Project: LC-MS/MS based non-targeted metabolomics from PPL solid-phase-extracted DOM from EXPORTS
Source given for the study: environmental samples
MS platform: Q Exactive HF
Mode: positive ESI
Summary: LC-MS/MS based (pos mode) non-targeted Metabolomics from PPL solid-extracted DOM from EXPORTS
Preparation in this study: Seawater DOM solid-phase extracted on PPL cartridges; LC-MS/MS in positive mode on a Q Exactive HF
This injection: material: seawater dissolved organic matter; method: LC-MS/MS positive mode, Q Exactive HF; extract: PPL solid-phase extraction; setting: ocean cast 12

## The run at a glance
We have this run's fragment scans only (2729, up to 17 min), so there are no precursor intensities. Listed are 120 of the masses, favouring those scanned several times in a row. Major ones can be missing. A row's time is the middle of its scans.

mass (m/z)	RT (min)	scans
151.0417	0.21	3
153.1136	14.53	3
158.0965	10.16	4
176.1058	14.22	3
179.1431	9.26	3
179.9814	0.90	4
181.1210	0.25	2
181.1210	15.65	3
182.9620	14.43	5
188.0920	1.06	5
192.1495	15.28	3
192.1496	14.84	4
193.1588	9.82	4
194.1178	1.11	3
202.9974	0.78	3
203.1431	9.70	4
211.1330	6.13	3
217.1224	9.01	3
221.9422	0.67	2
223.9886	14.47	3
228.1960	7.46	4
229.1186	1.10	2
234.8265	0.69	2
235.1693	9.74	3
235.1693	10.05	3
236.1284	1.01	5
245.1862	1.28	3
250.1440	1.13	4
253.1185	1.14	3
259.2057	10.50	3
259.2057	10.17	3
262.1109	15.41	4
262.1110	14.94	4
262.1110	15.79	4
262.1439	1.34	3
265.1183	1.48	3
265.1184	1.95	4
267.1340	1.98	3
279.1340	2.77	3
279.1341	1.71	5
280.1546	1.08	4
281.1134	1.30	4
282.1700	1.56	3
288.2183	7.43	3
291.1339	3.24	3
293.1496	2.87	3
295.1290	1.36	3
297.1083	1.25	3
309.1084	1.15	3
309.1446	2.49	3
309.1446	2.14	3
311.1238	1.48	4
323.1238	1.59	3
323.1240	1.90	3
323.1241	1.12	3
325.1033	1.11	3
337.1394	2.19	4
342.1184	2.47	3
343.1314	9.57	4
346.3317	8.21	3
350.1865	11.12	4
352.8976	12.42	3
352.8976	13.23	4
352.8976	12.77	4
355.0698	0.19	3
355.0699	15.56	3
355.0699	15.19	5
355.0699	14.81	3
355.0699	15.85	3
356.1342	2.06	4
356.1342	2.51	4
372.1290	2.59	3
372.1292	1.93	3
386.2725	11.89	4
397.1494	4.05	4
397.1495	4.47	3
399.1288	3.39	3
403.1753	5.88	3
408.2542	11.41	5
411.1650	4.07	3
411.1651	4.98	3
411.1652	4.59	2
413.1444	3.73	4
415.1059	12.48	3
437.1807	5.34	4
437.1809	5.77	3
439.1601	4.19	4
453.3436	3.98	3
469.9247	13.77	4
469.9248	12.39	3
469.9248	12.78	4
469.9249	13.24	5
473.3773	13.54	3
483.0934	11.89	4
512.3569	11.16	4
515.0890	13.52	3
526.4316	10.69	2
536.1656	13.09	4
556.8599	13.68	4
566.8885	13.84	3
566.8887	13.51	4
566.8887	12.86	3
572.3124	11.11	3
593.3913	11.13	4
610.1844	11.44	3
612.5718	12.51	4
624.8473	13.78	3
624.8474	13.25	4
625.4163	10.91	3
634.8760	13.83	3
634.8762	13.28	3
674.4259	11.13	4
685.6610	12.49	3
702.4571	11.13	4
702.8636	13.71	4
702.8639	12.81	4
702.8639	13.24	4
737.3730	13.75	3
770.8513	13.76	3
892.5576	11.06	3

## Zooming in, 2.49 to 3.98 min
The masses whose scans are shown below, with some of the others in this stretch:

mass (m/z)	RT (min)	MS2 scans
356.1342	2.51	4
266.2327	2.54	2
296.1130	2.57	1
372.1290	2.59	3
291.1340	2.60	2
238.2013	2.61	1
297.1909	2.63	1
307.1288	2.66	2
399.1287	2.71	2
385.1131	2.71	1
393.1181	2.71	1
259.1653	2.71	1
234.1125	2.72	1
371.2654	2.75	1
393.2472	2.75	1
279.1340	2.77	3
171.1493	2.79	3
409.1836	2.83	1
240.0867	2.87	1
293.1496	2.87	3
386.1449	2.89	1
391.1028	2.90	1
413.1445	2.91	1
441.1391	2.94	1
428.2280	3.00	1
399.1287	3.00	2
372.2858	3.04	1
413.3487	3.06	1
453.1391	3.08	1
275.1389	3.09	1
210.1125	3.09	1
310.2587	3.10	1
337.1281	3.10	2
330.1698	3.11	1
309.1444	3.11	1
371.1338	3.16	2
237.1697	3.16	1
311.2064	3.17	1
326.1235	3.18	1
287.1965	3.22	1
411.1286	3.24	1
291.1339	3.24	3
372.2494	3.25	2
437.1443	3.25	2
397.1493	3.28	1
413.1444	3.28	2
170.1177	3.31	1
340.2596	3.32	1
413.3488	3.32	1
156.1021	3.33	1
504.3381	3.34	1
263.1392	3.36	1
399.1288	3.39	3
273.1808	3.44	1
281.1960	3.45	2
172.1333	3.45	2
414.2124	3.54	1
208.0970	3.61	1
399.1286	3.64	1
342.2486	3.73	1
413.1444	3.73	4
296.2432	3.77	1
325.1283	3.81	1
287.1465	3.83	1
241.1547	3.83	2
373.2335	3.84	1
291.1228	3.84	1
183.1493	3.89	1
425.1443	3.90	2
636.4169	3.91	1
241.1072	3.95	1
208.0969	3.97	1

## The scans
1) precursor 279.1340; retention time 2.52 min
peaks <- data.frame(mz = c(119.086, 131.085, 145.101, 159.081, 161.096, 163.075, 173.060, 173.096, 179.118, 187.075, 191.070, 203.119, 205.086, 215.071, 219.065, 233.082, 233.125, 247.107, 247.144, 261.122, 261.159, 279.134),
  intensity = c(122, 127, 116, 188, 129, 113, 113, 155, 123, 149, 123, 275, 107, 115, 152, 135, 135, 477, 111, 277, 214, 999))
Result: Tentative composition C14H19N2O4+. Estimated probability 0.79.

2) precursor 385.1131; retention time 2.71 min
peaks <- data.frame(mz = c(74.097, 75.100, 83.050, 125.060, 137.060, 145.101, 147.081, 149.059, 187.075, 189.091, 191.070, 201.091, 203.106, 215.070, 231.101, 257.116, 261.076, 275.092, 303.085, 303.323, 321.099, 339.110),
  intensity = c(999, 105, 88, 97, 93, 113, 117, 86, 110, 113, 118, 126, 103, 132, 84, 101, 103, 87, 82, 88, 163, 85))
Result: Losses from the precursor: CH2O2 + H2O to 321.099. Tentative composition C17H21O10+. A better scan would help confirm this.

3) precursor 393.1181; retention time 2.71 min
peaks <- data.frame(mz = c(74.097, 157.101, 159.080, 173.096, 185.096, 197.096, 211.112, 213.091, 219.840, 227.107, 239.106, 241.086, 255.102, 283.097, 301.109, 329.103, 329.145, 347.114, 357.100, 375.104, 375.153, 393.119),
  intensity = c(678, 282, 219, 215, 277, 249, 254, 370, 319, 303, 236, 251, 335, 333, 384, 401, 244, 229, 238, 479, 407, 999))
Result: Losses from the precursor: CH2O2 to 347.114, CH2O2 + H2O to 329.103. C19H21O9+; most likely C19H20O9 as [M+H]+. No structure assigned. Estimated probability 0.78.

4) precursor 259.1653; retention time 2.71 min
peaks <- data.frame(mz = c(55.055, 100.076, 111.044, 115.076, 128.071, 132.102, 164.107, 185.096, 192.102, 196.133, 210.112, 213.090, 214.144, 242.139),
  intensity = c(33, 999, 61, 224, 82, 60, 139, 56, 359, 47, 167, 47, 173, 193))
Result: Losses from the precursor: NH3 to 242.139, CH3NO to 214.144. C12H23N2O4+; most likely C12H22N2O4 as [M+H]+. No structure assigned. Estimated probability 0.79.

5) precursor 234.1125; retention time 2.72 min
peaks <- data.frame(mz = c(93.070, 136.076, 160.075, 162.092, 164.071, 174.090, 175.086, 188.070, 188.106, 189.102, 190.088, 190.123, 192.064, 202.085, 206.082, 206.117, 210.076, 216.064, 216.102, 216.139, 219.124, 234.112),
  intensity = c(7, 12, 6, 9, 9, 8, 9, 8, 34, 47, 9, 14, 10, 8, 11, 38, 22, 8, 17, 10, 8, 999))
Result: Losses from the precursor: H2O to 216.102, C2H4 to 206.082, CO2 to 190.123. The ion is C13H16NO3+. A better scan would help confirm this.

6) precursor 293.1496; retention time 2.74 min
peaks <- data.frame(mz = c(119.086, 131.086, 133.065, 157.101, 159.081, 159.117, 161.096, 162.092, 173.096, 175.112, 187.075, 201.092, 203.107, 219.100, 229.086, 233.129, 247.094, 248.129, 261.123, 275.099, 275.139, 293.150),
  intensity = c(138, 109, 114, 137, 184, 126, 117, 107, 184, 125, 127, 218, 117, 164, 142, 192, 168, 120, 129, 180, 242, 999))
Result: Losses from the precursor: CH4O to 261.123, CH3NO to 248.129, C2H4O2 to 233.129. C15H21N2O4+; most likely C15H20N2O4 as [M+H]+. No structure assigned. Estimated probability 0.79.
Candidates for C15H20N2O4 [M+H]+, with the chance of each: 42% Epiderstatin, CC1CC(C)C(O)=NC1=CC(=O)CC1CC(=O)N=C(O)C1; 7% Bripiodionen, CC(C)C1OC(=C2C(=O)C(CC(N)=O)N=C2O)C=CC1C; 51% something else

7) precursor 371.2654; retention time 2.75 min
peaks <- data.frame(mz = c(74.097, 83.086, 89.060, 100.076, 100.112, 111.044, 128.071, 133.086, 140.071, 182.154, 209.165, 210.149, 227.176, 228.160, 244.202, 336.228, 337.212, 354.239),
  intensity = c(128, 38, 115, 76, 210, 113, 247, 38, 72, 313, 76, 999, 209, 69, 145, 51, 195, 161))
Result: [M+H]+ of C18H34N4O4, probably N'-[6-[(6-amino-6-oxohexanoyl)amino]hexyl]hexanediamide, NC(=O)CCCCC(=O)NCCCCCCNC(=O)CCCCC(N)=O. Estimated probability 0.75.
Candidates for C18H34N4O4 [M+H]+, with the chance of each: 75% N'-[6-[(6-amino-6-oxohexanoyl)amino]hexyl]hexanediamide, NC(=O)CCCCC(=O)NCCCCCCNC(=O)CCCCC(N)=O; 25% something else

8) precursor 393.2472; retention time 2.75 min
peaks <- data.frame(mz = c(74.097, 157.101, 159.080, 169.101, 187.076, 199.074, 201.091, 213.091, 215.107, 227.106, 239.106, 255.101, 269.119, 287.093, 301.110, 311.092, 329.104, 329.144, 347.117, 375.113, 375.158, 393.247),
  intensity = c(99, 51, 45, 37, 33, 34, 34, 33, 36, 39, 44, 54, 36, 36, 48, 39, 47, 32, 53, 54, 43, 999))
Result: Elutes with scan 7, and the two masses fit one molecule, C18H34N4O4, as [M+H]+ there and [M+Na]+ here. That would make the ion C18H34N4NaO4+.

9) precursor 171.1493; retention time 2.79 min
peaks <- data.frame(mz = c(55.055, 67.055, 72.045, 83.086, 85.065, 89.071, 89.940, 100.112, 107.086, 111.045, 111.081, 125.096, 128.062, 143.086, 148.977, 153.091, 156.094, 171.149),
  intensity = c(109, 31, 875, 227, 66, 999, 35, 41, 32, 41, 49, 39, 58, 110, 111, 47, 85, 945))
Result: C9H19N2O+; most likely C9H18N2O as [M+H]+. No structure assigned. Estimated probability 0.88.
Candidates for C9H18N2O [M+H]+, with the chance of each: 24% 3-Cyclohexyl-1,1-dimethylurea, CN(C)C(=O)NC1CCCCC1; 76% something else

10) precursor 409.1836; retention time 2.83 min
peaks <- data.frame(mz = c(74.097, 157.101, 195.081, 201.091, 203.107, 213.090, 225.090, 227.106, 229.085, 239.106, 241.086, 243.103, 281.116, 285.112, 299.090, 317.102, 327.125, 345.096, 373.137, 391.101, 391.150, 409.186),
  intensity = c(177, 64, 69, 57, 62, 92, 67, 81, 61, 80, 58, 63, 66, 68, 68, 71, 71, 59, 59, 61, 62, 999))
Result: Fragments with one fitting formula: 74.097 C4H12N+. No confident formula. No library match.

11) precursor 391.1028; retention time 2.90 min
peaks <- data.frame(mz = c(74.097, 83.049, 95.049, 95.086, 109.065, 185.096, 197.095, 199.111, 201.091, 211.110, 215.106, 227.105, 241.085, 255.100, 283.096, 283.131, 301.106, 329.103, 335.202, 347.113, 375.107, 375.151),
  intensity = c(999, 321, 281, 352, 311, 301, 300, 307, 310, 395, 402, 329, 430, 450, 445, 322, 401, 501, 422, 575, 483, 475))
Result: Losses from the precursor: CO2 to 347.113. Fragments with one fitting formula: 109.065 C7H9O+, 95.086 C7H11+, 95.049 C6H7O+, 83.049 C5H7O+, 74.097 C4H12N+. No confident formula. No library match.

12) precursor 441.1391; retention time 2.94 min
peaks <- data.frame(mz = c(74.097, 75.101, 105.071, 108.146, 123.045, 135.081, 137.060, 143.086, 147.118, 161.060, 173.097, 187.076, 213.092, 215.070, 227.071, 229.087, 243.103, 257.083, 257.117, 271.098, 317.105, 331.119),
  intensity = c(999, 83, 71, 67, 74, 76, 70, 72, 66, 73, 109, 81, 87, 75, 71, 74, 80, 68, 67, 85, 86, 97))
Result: Tentative composition C20H25O11+. Much of the strong signal is not assigned to this ion.

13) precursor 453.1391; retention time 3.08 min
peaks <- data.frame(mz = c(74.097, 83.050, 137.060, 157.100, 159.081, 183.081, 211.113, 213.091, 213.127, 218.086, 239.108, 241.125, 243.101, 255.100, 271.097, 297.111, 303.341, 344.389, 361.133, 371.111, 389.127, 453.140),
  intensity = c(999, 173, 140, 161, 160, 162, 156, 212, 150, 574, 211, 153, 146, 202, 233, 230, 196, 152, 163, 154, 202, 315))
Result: Fragments with one fitting formula: 83.050 C5H7O+, 74.097 C4H12N+. No confident formula. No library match.

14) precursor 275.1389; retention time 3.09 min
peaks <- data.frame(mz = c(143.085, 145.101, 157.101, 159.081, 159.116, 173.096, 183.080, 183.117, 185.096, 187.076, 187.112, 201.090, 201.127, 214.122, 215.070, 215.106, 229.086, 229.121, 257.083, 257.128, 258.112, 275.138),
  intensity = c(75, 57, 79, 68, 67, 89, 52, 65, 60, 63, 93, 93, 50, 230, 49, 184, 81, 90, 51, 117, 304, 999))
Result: Losses from the precursor: H2O to 257.128. Fragments with one fitting formula: 159.081 C11H11O+. No confident formula. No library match.

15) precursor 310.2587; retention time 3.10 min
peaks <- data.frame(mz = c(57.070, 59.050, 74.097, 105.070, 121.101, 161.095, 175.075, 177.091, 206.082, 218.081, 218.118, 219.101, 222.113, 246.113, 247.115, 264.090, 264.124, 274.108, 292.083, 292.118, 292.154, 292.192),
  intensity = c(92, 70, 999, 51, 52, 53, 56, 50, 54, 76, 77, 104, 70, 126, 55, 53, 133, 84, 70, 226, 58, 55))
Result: Fragments with one fitting formula: 105.070 C8H9+, 74.097 C4H12N+, 59.050 C3H7O+, 57.070 C4H9+. No confident formula. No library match.

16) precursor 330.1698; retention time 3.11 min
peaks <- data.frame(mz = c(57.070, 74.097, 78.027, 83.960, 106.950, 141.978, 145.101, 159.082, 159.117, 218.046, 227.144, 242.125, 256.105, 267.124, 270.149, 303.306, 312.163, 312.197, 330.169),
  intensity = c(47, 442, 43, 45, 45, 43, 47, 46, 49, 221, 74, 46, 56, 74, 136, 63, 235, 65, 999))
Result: Losses from the precursor: C2H4O2 to 270.149. Tentative composition C19H24NO4+. Estimated probability 0.85.

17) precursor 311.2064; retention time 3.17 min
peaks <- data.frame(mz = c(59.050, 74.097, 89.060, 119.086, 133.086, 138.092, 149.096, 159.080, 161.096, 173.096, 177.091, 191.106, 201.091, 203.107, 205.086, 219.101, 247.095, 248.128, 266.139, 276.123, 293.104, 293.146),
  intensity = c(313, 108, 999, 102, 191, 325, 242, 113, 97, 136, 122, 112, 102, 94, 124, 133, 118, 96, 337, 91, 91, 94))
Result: Fragments with one fitting formula: 138.092 C8H12NO+, 133.086 C6H13O3+, 89.060 C4H9O2+, 74.097 C4H12N+. Commonly read as 133.086 (polyethylene glycol unit), 89.060 (polyethylene glycol unit), though other structures fit. No confident formula. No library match.

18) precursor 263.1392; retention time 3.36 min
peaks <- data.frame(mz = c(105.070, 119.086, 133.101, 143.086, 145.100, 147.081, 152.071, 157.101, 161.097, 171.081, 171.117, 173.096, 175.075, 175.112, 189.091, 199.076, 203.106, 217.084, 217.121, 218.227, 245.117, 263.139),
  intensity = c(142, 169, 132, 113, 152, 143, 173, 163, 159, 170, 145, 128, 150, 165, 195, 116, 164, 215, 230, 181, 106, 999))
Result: Tentative composition C14H19N2O3+. Estimated probability 0.88.

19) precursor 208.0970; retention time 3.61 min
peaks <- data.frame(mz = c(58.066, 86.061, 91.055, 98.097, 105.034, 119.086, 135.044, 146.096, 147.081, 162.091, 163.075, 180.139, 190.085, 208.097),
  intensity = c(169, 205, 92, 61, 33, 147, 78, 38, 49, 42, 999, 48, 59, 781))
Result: Losses from the precursor: CH3NO to 163.075. C11H14NO3+; most likely C11H13NO3 as [M+H]+. No structure assigned. Estimated probability 0.77.
Candidates for C11H13NO3 [M+H]+, with the chance of each: 30% 4-(1-amino-2-methyl-1-oxopropan-2-yl)benzoic acid, CC(C)(C(N)=O)c1ccc(C(=O)O)cc1; 70% something else

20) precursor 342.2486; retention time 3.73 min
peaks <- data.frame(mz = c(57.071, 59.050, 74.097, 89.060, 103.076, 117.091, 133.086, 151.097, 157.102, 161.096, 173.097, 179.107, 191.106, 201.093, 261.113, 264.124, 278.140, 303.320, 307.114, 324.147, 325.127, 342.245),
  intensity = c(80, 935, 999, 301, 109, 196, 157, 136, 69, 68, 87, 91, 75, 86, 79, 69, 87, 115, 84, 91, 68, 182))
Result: Tentative composition C15H36NO7+. Another ion of the same compound would help confirm this. Estimated probability 0.75.

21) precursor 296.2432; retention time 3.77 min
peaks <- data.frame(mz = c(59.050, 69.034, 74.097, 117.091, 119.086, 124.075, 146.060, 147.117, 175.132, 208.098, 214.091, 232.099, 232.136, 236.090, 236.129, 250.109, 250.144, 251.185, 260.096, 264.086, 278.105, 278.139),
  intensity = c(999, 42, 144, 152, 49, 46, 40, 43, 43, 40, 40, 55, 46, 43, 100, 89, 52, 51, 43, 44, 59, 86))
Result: Tentative composition C14H34NO5+. This spectrum alone may not be enough to confirm it. Estimated probability 0.72.
Candidates for C14H30O5 [M+NH4]+, with the chance of each: 31% 1-[2-[2-[2-(2-ethoxyethoxy)ethoxy]ethoxy]ethoxy]butane, CCCCOCCOCCOCCOCCOCC; 69% something else

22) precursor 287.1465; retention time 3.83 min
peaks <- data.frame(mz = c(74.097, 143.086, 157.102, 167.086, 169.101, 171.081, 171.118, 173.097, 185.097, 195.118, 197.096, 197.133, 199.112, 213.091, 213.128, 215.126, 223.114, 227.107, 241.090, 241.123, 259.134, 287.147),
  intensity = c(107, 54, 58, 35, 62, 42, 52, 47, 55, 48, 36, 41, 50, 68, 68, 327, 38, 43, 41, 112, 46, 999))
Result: Fragments with one fitting formula: 171.118 C13H15+, 169.101 C13H13+, 157.102 C12H13+, 143.086 C11H11+, 74.097 C4H12N+. No confident formula. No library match.

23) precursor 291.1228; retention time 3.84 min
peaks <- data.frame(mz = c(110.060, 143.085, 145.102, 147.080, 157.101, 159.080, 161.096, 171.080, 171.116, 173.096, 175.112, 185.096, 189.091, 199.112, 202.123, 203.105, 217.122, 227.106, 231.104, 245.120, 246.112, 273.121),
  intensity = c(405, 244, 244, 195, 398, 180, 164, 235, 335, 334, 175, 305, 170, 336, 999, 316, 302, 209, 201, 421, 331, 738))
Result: Losses from the precursor: CH2O2 + H2O to 227.106, C2H2O3 to 217.122, C5H8O4 to 159.080. Fragments with one fitting formula: 173.096 C12H13O+, 157.101 C12H13+, 145.102 C11H13+, 110.060 C6H8NO+. No confident formula. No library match.

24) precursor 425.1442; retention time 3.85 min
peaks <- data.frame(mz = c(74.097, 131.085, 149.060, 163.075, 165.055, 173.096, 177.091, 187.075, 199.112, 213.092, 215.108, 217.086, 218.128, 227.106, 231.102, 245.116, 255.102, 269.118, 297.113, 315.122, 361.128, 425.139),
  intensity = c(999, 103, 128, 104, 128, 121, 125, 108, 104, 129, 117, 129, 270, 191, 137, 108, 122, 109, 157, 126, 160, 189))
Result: Tentative composition C20H25O10+. A better scan would help confirm this. Estimated probability 0.89.

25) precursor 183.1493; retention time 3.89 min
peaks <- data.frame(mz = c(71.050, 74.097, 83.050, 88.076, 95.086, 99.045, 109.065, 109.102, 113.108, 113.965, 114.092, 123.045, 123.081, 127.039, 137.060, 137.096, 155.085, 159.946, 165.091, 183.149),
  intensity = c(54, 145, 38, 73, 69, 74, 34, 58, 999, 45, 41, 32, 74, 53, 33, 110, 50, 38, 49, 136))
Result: C10H19N2O+; most likely C10H18N2O as [M+H]+. No structure assigned. Estimated probability 0.74.

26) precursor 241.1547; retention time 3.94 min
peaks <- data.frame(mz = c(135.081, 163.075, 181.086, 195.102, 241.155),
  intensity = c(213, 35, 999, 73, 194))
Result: Tentative composition C12H21N2O3+. Estimated probability 0.65.

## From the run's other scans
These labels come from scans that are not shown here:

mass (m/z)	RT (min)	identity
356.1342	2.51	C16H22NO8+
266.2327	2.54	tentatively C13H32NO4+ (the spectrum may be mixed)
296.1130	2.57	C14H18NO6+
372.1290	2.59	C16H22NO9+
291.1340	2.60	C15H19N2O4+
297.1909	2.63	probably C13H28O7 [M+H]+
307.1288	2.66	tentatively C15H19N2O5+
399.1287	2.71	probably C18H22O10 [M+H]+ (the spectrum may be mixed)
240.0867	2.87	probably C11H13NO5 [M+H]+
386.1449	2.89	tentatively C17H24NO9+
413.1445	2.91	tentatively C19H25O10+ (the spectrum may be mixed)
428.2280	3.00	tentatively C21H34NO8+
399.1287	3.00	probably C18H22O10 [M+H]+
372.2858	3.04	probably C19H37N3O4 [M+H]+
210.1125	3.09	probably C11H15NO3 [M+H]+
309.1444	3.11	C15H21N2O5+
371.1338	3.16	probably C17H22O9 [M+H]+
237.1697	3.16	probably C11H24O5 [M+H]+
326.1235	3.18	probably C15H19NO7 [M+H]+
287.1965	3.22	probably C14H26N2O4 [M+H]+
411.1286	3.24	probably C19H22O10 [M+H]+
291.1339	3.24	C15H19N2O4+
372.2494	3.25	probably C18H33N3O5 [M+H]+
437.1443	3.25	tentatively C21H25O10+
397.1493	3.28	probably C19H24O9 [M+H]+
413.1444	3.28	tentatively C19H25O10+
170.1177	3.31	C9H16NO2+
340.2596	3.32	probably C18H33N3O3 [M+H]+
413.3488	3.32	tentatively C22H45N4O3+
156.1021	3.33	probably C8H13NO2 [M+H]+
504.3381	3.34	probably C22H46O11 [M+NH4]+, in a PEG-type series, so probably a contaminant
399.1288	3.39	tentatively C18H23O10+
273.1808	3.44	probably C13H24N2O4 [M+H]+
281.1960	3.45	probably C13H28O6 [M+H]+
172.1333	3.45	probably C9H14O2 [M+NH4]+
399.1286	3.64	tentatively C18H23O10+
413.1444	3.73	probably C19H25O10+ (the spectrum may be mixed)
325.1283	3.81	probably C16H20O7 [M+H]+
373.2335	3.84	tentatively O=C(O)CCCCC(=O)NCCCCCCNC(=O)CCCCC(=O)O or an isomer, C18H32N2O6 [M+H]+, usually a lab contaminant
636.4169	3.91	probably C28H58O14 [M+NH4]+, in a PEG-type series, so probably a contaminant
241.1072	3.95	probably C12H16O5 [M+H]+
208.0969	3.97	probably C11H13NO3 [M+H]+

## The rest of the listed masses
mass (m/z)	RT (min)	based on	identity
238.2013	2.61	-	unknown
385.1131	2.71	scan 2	tentatively C17H21O10+
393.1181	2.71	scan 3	probably C19H20O9 [M+H]+
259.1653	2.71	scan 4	probably C12H22N2O4 [M+H]+
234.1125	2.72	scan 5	probably C13H16NO3+
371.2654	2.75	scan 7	likely N'-[6-[(6-amino-6-oxohexanoyl)amino]hexyl]hexanediamide, C18H34N4O4 [M+H]+, usually a lab contaminant
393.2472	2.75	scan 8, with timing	probably [M+Na]+ of the molecule that gives 371.2654 (C18H34N4O4), usually a lab contaminant
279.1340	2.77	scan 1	tentatively C14H19N2O4+
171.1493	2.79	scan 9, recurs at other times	probably C9H18N2O [M+H]+ (perhaps background, or a peak's tail)
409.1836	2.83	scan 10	unknown
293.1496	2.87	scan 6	probably C15H20N2O4 [M+H]+
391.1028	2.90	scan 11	unknown
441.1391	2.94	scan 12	tentatively C20H25O11+ (the spectrum may be mixed)
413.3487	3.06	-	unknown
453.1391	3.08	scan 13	unknown
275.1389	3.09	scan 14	unknown
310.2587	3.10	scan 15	unknown
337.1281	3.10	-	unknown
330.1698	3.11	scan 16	tentatively C19H24NO4+
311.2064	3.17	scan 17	unknown
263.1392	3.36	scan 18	tentatively C14H19N2O3+
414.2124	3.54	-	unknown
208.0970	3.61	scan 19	probably C11H13NO3 [M+H]+
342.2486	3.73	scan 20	tentatively C15H36NO7+
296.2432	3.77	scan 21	tentatively C14H34NO5+
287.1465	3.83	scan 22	unknown
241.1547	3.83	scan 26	tentatively C12H21N2O3+
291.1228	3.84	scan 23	unknown
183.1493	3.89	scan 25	probably C10H18N2O [M+H]+
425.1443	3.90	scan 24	tentatively C20H25O10+

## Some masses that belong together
- At 2.75 min, 2 masses probably come from one molecule, likely N'-[6-[(6-amino-6-oxohexanoyl)amino]hexyl]hexanediamide (C18H34N4O4), usually a lab contaminant: 371.2654 [M+H]+ and 393.2472 [M+Na]+.